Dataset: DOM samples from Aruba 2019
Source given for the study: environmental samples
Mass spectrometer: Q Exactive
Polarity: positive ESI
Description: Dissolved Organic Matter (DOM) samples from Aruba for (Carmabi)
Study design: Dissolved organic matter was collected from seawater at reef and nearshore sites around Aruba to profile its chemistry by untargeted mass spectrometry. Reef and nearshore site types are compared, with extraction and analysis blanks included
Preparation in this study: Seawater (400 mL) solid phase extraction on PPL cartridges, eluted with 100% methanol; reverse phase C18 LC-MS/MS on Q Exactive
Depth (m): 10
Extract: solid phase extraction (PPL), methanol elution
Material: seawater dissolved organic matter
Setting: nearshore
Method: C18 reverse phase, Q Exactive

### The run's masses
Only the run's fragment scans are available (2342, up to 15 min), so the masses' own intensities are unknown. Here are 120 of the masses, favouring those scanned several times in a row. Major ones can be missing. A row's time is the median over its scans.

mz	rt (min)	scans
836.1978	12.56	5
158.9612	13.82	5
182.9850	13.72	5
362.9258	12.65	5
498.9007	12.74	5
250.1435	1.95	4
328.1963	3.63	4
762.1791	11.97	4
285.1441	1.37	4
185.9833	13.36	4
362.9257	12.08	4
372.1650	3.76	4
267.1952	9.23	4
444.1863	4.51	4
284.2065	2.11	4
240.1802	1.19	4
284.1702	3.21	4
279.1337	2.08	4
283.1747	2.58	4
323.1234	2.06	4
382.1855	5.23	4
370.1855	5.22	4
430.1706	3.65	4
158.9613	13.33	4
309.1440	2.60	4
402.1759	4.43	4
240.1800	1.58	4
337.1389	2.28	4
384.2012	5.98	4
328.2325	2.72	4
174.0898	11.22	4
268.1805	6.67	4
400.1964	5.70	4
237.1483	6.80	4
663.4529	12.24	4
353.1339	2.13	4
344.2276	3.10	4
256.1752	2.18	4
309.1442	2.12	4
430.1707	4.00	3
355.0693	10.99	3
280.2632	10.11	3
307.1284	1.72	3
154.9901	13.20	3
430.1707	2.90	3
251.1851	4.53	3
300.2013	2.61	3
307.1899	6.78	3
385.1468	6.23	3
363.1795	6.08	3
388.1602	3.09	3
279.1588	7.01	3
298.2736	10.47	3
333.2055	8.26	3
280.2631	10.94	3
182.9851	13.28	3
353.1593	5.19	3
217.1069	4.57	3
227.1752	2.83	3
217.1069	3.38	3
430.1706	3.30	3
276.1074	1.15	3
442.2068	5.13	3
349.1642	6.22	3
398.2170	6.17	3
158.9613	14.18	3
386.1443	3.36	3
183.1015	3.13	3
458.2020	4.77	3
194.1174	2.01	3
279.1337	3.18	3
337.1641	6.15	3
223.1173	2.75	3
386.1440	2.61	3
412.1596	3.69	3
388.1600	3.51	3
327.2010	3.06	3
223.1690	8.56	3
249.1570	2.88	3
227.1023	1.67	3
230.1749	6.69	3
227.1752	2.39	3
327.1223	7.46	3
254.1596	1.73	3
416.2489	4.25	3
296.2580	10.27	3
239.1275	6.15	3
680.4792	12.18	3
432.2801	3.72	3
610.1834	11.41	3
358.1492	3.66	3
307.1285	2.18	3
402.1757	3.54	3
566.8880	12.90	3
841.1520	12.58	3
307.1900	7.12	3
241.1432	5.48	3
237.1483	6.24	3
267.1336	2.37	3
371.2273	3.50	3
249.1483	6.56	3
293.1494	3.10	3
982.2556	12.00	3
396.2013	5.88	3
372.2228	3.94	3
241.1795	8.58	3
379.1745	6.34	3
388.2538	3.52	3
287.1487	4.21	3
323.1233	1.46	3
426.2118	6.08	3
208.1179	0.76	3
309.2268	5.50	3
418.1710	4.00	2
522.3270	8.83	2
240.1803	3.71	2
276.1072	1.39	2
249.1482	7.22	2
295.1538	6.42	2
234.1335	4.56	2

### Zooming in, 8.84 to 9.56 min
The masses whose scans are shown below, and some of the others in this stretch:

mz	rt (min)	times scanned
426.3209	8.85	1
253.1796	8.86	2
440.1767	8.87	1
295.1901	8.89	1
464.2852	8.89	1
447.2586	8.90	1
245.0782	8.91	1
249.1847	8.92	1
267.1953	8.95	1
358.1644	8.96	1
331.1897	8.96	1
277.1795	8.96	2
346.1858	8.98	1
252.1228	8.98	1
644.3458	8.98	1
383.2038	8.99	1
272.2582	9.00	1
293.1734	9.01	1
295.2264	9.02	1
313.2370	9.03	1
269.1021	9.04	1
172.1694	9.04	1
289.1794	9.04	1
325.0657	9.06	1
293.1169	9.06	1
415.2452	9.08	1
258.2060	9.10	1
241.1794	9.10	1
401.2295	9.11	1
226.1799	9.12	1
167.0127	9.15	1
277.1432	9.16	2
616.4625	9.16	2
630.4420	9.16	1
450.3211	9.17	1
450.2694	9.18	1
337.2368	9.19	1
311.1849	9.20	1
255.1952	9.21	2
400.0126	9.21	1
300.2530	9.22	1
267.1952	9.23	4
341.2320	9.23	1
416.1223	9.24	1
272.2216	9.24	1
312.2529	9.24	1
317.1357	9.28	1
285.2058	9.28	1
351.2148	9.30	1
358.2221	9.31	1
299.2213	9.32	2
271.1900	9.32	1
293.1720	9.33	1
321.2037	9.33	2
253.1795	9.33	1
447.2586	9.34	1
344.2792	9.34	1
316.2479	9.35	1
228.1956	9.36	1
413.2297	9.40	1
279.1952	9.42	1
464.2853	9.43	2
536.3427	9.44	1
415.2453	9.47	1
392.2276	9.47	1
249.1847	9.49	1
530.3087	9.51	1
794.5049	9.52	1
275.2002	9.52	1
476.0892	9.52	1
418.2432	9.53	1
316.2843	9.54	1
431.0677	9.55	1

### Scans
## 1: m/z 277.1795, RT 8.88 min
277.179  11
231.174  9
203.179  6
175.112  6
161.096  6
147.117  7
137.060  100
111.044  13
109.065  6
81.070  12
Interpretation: The ion is C17H25O3+.
Annotated peaks:
  81.070: C6H9+
  109.065: C7H9O+
  111.044: C6H7O2+
  137.060: C8H9O2+
  147.117: C11H15+
  161.096: C11H13O+
  175.112: C12H15O+
  203.179: C15H23+ (C2H2O3 lost)
  231.174: C16H23O+ (CH2O2 lost)
  277.179: C17H25O3+ (precursor)

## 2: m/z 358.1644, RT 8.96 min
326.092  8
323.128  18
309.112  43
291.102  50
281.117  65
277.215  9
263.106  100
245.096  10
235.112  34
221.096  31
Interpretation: Likely formula C20H20O5 ([M+NH4]+, ion C20H24NO5+).
Annotated peaks:
  221.096: C16H13O+
  235.112: C17H15O+
  245.096: C18H13O+
  263.106: C18H15O2+
  281.117: C18H17O3+ (C2H7NO2 lost)
  291.102: C19H15O3+
  309.112: C19H17O4+
  323.128: C20H19O4+ (H2O + NH3 lost)

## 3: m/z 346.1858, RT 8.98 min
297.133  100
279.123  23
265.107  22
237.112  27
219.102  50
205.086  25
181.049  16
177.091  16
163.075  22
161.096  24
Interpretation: Likely formula C16H24O7 ([M+NH4]+, ion C16H28NO7+).
Annotated peaks:
  161.096: C11H13O+
  163.075: C10H11O2+
  177.091: C11H13O2+
  181.049: C9H9O4+
  219.102: C13H15O3+
  237.112: C13H17O4+
  265.107: C14H17O5+
  279.123: C15H19O5+
  297.133: C15H21O6+

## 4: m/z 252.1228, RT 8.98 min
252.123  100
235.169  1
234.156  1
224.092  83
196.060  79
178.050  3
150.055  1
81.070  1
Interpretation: The ion is C13H18NO4+.
Annotated peaks:
  196.060: C9H10NO4+ (C4H8 lost)
  224.092: C11H14NO4+ (C2H4 lost)
  252.123: C13H18NO4+ (precursor)

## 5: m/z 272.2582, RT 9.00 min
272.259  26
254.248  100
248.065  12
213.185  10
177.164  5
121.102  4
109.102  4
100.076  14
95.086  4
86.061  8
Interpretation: Likely formula C16H33NO2 ([M+H]+, ion C16H34NO2+).
Annotated peaks:
  86.061: C4H8NO+
  95.086: C7H11+
  100.076: C5H10NO+
  177.164: C13H21+
  213.185: C13H25O2+ (C3H9N lost)
  254.248: C16H32NO+ (H2O lost)
  272.259: C16H34NO2+ (precursor)

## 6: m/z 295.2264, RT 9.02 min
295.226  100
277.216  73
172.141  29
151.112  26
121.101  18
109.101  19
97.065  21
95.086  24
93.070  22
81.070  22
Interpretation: The ion is C18H31O3+.
Annotated peaks:
  81.070: C6H9+
  93.070: C7H9+
  95.086: C7H11+
  97.065: C6H9O+
  109.101: C8H13+
  121.101: C9H13+
  151.112: C10H15O+
  277.216: C18H29O2+ (H2O lost)
  295.226: C18H31O3+ (precursor)

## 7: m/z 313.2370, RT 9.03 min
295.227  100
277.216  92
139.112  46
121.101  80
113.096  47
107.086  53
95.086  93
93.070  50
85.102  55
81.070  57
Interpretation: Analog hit: FA 18:2;O3 | [M+H-H2O]+ | delta +2.0157 | +H2. That gives C18H33O4+. The formula is firmer than the structure.
Annotated peaks:
  81.070: C6H9+
  85.102: C6H13+
  93.070: C7H9+
  95.086: C7H11+
  107.086: C8H11+
  113.096: C7H13O+
  121.101: C9H13+
  139.112: C9H15O+
  277.216: C18H29O2+ (2 H2O lost)
  295.227: C18H31O3+ (H2O lost)

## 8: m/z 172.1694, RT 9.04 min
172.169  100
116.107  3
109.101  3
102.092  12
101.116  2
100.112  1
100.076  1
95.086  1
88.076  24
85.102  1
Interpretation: Likely formula C10H21NO ([M+H]+, ion C10H22NO+).
Annotated peaks:
  88.076: C4H10NO+ (C6H12 lost)
  95.086: C7H11+
  100.076: C5H10NO+ (C5H12 lost)
  100.112: C6H14N+ (C4H8O lost)
  102.092: C5H12NO+ (C5H10 lost)
  109.101: C8H13+
  116.107: C6H14NO+ (C4H8 lost)
  172.169: C10H22NO+ (precursor)
Chance of each structure for C10H21NO [M+H]+:
  Decanamide, CCCCCCCCCC(N)=O: 20%
  none of these: 80%

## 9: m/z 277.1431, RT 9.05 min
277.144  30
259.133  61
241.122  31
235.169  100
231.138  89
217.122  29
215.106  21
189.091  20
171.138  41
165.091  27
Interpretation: The ion is C16H21O4+.
Annotated peaks:
  165.091: C10H13O2+
  189.091: C12H13O2+ (C4H8O2 lost)
  215.106: C14H15O2+ (C2H6O2 lost)
  217.122: C14H17O2+ (C2H4O2 lost)
  231.138: C15H19O2+ (CH2O2 lost)
  241.122: C16H17O2+ (2 H2O lost)
  259.133: C16H19O3+ (H2O lost)
  277.144: C16H21O4+ (precursor)

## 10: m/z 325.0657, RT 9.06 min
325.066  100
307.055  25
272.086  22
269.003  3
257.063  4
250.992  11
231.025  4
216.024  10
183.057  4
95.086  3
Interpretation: Likely formula C16H17ClO3S ([M+H]+, ion C16H18ClO3S+).
Annotated peaks:
  95.086: C7H11+
  183.057: C10H12ClO+
  216.024: C12H8O2S+•
  231.025: C10H12ClO2S+ (C6H6O lost)
  250.992: C12H8ClO2S+ (C4H10O lost)
  257.063: C15H13O2S+
  269.003: C12H10ClO3S+ (C4H8 lost)
  272.086: C16H16O2S+•
  307.055: C16H16ClO2S+ (H2O lost)
  325.066: C16H18ClO3S+ (precursor)

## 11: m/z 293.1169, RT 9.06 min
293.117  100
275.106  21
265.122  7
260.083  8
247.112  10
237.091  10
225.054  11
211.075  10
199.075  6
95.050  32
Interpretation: The ion is C19H17O3+.
Annotated peaks:
  95.050: C6H7O+
  199.075: C13H11O2+ (C6H6O lost)
  211.075: C14H11O2+ (C5H6O lost)
  225.054: C14H9O3+ (C5H8 lost)
  237.091: C16H13O2+ (C3H4O lost)
  247.112: C18H15O+ (CH2O2 lost)
  260.083: C18H12O2+•
  265.122: C18H17O2+ (CO lost)
  275.106: C19H15O2+ (H2O lost)
  293.117: C19H17O3+ (precursor)

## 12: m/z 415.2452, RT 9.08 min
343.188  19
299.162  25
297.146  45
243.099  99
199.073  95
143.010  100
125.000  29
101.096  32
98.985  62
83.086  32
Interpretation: C18H39O8P, [M+H]+: CCCCOCCOP(=O)(OCCOCCCC)OCCOCCC(C)O or an isomer (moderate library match).
Annotated peaks:
  83.086: C6H11+
  98.985: H4O4P+
  101.096: C6H13O+
  125.000: C2H6O4P+
  143.010: C2H8O5P+
  199.073: C6H16O5P+
  243.099: C8H20O6P+
  297.146: C12H26O6P+
  299.162: C12H28O6P+
  343.188: C14H32O7P+ (C4H8O lost)

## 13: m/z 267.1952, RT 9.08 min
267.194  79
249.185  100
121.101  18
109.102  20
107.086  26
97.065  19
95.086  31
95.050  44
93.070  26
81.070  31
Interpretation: The ion is C16H27O3+.
Annotated peaks:
  81.070: C6H9+
  93.070: C7H9+
  95.050: C6H7O+
  95.086: C7H11+
  97.065: C6H9O+
  107.086: C8H11+
  109.102: C8H13+
  121.101: C9H13+
  249.185: C16H25O2+ (H2O lost)
  267.194: C16H27O3+ (precursor)

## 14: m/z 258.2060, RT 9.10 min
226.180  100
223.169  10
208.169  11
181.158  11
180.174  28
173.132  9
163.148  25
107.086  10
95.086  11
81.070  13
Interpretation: The ion is C14H28NO3+.
Annotated peaks:
  81.070: C6H9+
  95.086: C7H11+
  107.086: C8H11+
  163.148: C12H19+
  173.132: C13H17+
  180.174: C12H22N+ (C2H6O3 lost)
  181.158: C12H21O+ (C2H7NO2 lost)
  208.169: C13H22NO+
  223.169: C14H23O2+ (H2O + NH3 lost)
  226.180: C13H24NO2+ (CH4O lost)

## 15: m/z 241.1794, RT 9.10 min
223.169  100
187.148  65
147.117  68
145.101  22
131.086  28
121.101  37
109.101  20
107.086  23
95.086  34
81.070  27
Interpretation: Tentatively the lipid FA 14:2;O (C14H24O3, [M+H]+).
Annotated peaks:
  81.070: C6H9+
  95.086: C7H11+
  107.086: C8H11+
  109.101: C8H13+
  121.101: C9H13+
  131.086: C10H11+
  145.101: C11H13+
  147.117: C11H15+
  187.148: C14H19+ (3 H2O lost)
  223.169: C14H23O2+ (H2O lost)

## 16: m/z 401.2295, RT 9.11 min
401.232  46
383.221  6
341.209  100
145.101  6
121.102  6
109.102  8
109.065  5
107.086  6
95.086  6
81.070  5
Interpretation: Likely formula C22H34O5 ([M+Na]+, ion C22H34NaO5+).
Annotated peaks:
  81.070: C6H9+
  95.086: C7H11+
  107.086: C8H11+
  109.065: C7H9O+
  109.102: C8H13+
  121.102: C9H13+
  145.101: C11H13+
  341.209: C20H30NaO3+ (C2H4O2 lost)
  401.232: C22H34NaO5+ (precursor)

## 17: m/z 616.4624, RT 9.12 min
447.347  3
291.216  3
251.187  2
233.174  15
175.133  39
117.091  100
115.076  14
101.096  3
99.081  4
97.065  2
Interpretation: [M+NH4]+ of C30H62O11: PPG (10), CC(O)COC(C)COC(C)COC(C)COC(C)COC(C)COC(C)COC(C)COC(C)COC(C)CO, or an isomer much like it.
Annotated peaks:
  99.081: C6H11O+
  115.076: C6H11O2+
  117.091: C6H13O2+
  175.133: C9H19O3+
  233.174: C12H25O4+
Chance of each structure for C30H62O11 [M+NH4]+:
  PPG (10), CC(O)COC(C)COC(C)COC(C)COC(C)COC(C)COC(C)COC(C)COC(C)COC(C)CO: 48%
  CC(O)COC(C)COC(C)COC(C)COC(C)COCC(C)OCC(C)OCC(C)OCC(C)OCC(C)O: 10%
  none of these: 42%

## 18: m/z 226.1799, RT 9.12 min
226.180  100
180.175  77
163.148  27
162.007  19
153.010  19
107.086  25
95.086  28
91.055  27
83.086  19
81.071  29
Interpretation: The ion is C13H24NO2+.
Annotated peaks:
  81.071: C6H9+
  83.086: C6H11+
  91.055: C7H7+
  95.086: C7H11+
  107.086: C8H11+
  163.148: C12H19+ (CH5NO2 lost)
  180.175: C12H22N+ (CH2O2 lost)
  226.180: C13H24NO2+ (precursor)
Chance of each structure:
  13-amino-13-oxotridecanoic acid, NC(=O)CCCCCCCCCCCC(=O)O as [M+H-H2O]+ (in silico): 7%
  12-cyanododecanoic acid, N#CCCCCCCCCCCCC(=O)O as [M+H]+: 4%
  none of these: 89%

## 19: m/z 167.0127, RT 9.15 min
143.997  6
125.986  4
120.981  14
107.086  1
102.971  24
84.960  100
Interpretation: Likely inorganic or metal-containing ion.

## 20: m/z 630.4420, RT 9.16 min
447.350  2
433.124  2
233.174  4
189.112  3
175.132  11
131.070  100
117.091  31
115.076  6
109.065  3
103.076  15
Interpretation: Likely formula C30H60O12 ([M+NH4]+, ion C30H64NO12+).
Annotated peaks:
  103.076: C5H11O2+
  115.076: C6H11O2+
  117.091: C6H13O2+
  131.070: C6H11O3+
  175.132: C9H19O3+
  233.174: C12H25O4+
Chance of each structure for C30H60O12 [M+NH4]+:
  CC(O)COC(C)COC(C)COC(C)COC(C)COC(C)COC(C)COC(C)COC(C)COC(C)C(=O)O (in silico): 9%
  CC(O)COC(C)COC(C)COC(C)COC(C)COC(C)COC(C)COC(C)COC(C)COCCC(=O)O: 6%
  none of these: 85%

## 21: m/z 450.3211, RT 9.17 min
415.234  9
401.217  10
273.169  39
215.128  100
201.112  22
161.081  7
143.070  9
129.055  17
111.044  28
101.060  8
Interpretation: The ion is C26H44NO5+.
Annotated peaks:
  101.060: C5H9O2+
  111.044: C6H7O2+
  129.055: C6H9O3+
  143.070: C7H11O3+
  161.081: C7H13O4+
  201.112: C10H17O4+
  215.128: C11H19O4+
  273.169: C14H25O5+

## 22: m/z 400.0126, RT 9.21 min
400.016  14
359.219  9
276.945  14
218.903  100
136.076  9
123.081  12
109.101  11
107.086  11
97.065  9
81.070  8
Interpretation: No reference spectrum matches. Formula candidates: C12H16Cl2N3O6S+ 0.25. Small ions: 136.076 C8H10NO+, 123.081 C8H11O+, 109.101 C8H13+, 107.086 C8H11+, 97.065 C6H9O+, 81.070 C6H9+.

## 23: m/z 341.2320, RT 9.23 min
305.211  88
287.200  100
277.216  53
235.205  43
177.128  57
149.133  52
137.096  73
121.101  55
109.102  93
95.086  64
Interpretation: The ion is C19H33O5+.
Annotated peaks:
  95.086: C7H11+
  109.102: C8H13+
  121.101: C9H13+
  137.096: C9H13O+
  149.133: C11H17+
  177.128: C12H17O+
  235.205: C16H27O+
  277.216: C18H29O2+ (CH2O2 + H2O lost)
  287.200: C19H27O2+ (3 H2O lost)
  305.211: C19H29O3+ (2 H2O lost)

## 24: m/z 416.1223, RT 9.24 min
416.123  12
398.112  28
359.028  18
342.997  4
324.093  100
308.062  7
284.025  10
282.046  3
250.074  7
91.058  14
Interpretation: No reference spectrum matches. Formula candidates: C18H27ClN3O2S2+ 0.09. Precursor loses H2O to 398.112.

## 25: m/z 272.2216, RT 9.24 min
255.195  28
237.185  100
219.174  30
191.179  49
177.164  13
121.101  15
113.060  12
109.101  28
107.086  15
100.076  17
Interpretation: The ion is C15H30NO3+.
Annotated peaks:
  107.086: C8H11+
  109.101: C8H13+
  113.060: C6H9O2+
  121.101: C9H13+
  177.164: C13H21+
  191.179: C14H23+
  219.174: C15H23O+ (2 H2O + NH3 lost)
  237.185: C15H25O2+ (H2O + NH3 lost)
  255.195: C15H27O3+ (NH3 lost)

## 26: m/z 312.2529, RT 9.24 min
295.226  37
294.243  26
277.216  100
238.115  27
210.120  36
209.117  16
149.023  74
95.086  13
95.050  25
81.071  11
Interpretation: The ion is C18H34NO3+.
Annotated peaks:
  81.071: C6H9+
  95.050: C6H7O+
  95.086: C7H11+
  277.216: C18H29O2+ (H2O + NH3 lost)
  294.243: C18H32NO2+ (H2O lost)
  295.226: C18H31O3+ (NH3 lost)

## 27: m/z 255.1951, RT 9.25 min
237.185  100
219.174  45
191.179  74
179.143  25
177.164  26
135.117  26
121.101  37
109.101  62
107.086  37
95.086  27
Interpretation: The ion is C15H27O3+.
Annotated peaks:
  95.086: C7H11+
  107.086: C8H11+
  109.101: C8H13+
  121.101: C9H13+
  135.117: C10H15+
  177.164: C13H21+ (C2H6O3 lost)
  179.143: C12H19O+ (C3H8O2 lost)
  191.179: C14H23+ (CH2O2 + H2O lost)
  219.174: C15H23O+ (2 H2O lost)
  237.185: C15H25O2+ (H2O lost)

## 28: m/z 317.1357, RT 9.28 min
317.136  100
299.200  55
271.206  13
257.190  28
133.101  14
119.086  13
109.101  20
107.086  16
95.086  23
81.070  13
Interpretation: Likely formula C16H22O5 ([M+Na]+, ion C16H22NaO5+).
Annotated peaks:
  81.070: C6H9+
  95.086: C7H11+
  107.086: C8H11+
  109.101: C8H13+
  119.086: C9H11+
  133.101: C10H13+
  317.136: C16H22NaO5+ (precursor)

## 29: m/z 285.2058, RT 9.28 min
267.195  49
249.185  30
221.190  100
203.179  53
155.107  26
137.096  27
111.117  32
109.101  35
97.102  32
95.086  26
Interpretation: Level 3: related to the [M+H]+ ion of Dodecanedioic acid, O=C(O)CCCCCCCCCCC(=O)O, with +C4H6 (+54.0470 Da). So [M+H]+ of C16H28O4. The formula is firmer than the structure.
Annotated peaks:
  95.086: C7H11+
  97.102: C7H13+
  109.101: C8H13+
  111.117: C8H15+
  137.096: C9H13O+
  155.107: C9H15O2+
  203.179: C15H23+
  221.190: C15H25O+ (CH2O2 + H2O lost)
  249.185: C16H25O2+ (2 H2O lost)
  267.195: C16H27O3+ (H2O lost)

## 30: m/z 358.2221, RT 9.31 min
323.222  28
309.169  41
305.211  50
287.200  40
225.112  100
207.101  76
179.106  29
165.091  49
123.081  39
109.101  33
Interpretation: Likely formula C18H28O6 ([M+NH4]+, ion C18H32NO6+).
Annotated peaks:
  109.101: C8H13+
  123.081: C8H11O+
  165.091: C10H13O2+
  179.106: C11H15O2+
  225.112: C12H17O4+

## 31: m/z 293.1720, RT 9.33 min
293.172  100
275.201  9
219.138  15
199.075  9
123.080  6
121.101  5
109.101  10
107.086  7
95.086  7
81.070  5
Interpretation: Likely formula C15H26O4 ([M+Na]+, ion C15H26NaO4+). This scan alone may not settle the call.
Annotated peaks:
  81.070: C6H9+
  95.086: C7H11+
  107.086: C8H11+
  109.101: C8H13+
  121.101: C9H13+
  123.080: C8H11O+
  219.138: C14H19O2+
  293.172: C15H26NaO4+ (precursor)

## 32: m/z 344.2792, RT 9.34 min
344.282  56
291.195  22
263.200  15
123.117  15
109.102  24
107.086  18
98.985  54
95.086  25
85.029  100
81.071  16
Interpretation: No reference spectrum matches. Formula: undetermined. Small ions: 123.117 C9H15+, 109.102 C8H13+, 107.086 C8H11+, 95.086 C7H11+, 85.029 C4H5O2+.

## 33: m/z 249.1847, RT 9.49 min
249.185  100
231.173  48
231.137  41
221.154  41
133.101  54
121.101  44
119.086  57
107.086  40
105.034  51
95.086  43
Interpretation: The ion is C16H25O2+. This scan alone may not settle the call.
Annotated peaks:
  95.086: C7H11+
  105.034: C7H5O+
  107.086: C8H11+
  119.086: C9H11+
  121.101: C9H13+
  133.101: C10H13+
  221.154: C14H21O2+ (C2H4 lost)
  249.185: C16H25O2+ (precursor)

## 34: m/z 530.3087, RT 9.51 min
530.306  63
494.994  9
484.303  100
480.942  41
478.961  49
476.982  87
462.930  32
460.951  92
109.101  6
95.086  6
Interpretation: Ion formula probably C28H45NNaO7+. Much of the strong signal is not assigned to this ion.

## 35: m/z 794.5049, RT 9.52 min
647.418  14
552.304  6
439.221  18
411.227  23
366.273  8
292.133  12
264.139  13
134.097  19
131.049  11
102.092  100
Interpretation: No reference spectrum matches. Formula: undetermined. Small ions: 134.097 C9H12N+, 102.092 C5H12NO+.

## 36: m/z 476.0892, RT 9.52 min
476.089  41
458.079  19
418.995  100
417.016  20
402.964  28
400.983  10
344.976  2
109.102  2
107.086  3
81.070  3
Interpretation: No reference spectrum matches. Formula: undetermined. Precursor loses H2O to 458.079, C3H9N to 417.016.

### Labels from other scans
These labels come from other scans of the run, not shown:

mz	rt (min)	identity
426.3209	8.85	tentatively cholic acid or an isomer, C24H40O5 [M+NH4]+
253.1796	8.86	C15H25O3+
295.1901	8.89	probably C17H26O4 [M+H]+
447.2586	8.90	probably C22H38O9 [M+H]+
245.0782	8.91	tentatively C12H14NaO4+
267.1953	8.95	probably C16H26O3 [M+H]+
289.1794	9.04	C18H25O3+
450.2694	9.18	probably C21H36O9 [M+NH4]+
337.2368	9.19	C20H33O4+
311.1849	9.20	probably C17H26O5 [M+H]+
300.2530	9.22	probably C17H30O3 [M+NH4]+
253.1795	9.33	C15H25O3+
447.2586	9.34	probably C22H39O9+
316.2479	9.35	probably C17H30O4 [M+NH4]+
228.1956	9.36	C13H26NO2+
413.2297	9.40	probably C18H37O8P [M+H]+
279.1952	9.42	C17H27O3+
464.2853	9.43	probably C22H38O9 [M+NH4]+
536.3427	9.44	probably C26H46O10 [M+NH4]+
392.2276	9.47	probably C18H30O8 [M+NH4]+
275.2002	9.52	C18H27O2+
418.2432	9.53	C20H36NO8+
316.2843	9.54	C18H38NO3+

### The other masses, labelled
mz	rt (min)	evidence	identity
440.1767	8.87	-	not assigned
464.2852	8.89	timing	probably [M+NH4]+ of the molecule that gives 447.2586 (C22H38O9)
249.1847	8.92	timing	probably [M+H-H2O]+ of the molecule that gives 267.1953 (C16H26O3)
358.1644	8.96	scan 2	probably C20H20O5 [M+NH4]+
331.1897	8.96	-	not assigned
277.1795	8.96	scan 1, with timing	probably [M+H-H2O]+ of the molecule that gives 295.1901 (C17H26O4)
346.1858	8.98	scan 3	probably C16H24O7 [M+NH4]+
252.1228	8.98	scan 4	C13H18NO4+
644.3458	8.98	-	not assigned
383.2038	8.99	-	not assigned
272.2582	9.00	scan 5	probably C16H33NO2 [M+H]+
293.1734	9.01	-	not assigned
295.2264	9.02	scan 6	C18H31O3+
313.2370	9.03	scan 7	C18H33O4+
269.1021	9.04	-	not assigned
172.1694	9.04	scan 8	probably C10H21NO [M+H]+
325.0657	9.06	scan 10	probably C16H17ClO3S [M+H]+
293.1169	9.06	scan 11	C19H17O3+
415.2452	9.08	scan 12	tentatively CCCCOCCOP(=O)(OCCOCCCC)OCCOCCC(C)O or an isomer, C18H39O8P [M+H]+, usually a lab contaminant
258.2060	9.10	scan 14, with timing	probably [M+NH4]+ of the molecule that gives 241.1794 (tentatively FA 14:2;O)
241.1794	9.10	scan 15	tentatively FA 14:2;O, C14H24O3 [M+H]+
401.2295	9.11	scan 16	probably C22H34O5 [M+Na]+
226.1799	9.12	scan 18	C13H24NO2+
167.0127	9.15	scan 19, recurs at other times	probably an inorganic or metal-containing ion (perhaps background, or a peak's tail)
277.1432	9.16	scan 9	C16H21O4+
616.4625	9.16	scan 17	PPG (10) or an isomer, C30H62O11 [M+NH4]+, usually a lab contaminant
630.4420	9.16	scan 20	probably C30H60O12 [M+NH4]+
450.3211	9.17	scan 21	C26H44NO5+
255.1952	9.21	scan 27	C15H27O3+
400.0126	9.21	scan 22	not assigned
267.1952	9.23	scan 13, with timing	probably [M+H-H2O]+ of the molecule that gives 285.2058 (C16H28O4)
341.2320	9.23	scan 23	C19H33O5+
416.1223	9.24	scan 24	not assigned
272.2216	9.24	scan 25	C15H30NO3+
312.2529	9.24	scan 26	C18H34NO3+
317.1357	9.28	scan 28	probably C16H22O5 [M+Na]+
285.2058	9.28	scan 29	probably C16H28O4 [M+H]+
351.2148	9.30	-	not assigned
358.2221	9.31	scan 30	probably C18H28O6 [M+NH4]+
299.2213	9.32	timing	probably [M+H]+ of the molecule that gives 316.2479 (C17H30O4)
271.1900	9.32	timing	probably [M+H]+ of the molecule that gives 293.1720 (C15H26O4)
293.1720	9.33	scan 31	probably C15H26O4 [M+Na]+
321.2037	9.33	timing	probably [M+Na]+ of the molecule that gives 316.2479 (C17H30O4)
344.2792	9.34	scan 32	not assigned
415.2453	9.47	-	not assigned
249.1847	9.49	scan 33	probably C16H25O2+
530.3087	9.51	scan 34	tentatively C28H45NNaO7+ (the spectrum may be mixed)
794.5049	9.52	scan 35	not assigned
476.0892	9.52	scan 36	not assigned
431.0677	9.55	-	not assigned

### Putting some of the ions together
- At 8.89 min, 2 masses probably come from one molecule, C17H26O4: 295.1901 [M+H]+ and 277.1795 [M+H-H2O]+.
- At 8.90 min, 2 masses probably come from one molecule, C22H38O9: 447.2586 [M+H]+ and 464.2852 [M+NH4]+.
- At 8.95 min, 2 masses probably come from one molecule, C16H26O3: 267.1953 [M+H]+ and 249.1847 [M+H-H2O]+.
- At 9.10 min, 2 masses probably come from one molecule, tentatively FA 14:2;O (C14H24O3): 241.1794 [M+H]+ and 258.2060 [M+NH4]+.
- At 9.28 min, 2 masses probably come from one molecule, C16H28O4: 285.2058 [M+H]+ and 267.1952 [M+H-H2O]+.
- At 9.33 min, 2 masses probably come from one molecule, C15H26O4: 293.1720 [M+Na]+ and 271.1900 [M+H]+.
- At 9.35 min, 3 masses probably come from one molecule, C17H30O4: 316.2479 [M+NH4]+, 299.2213 [M+H]+ and 321.2037 [M+Na]+.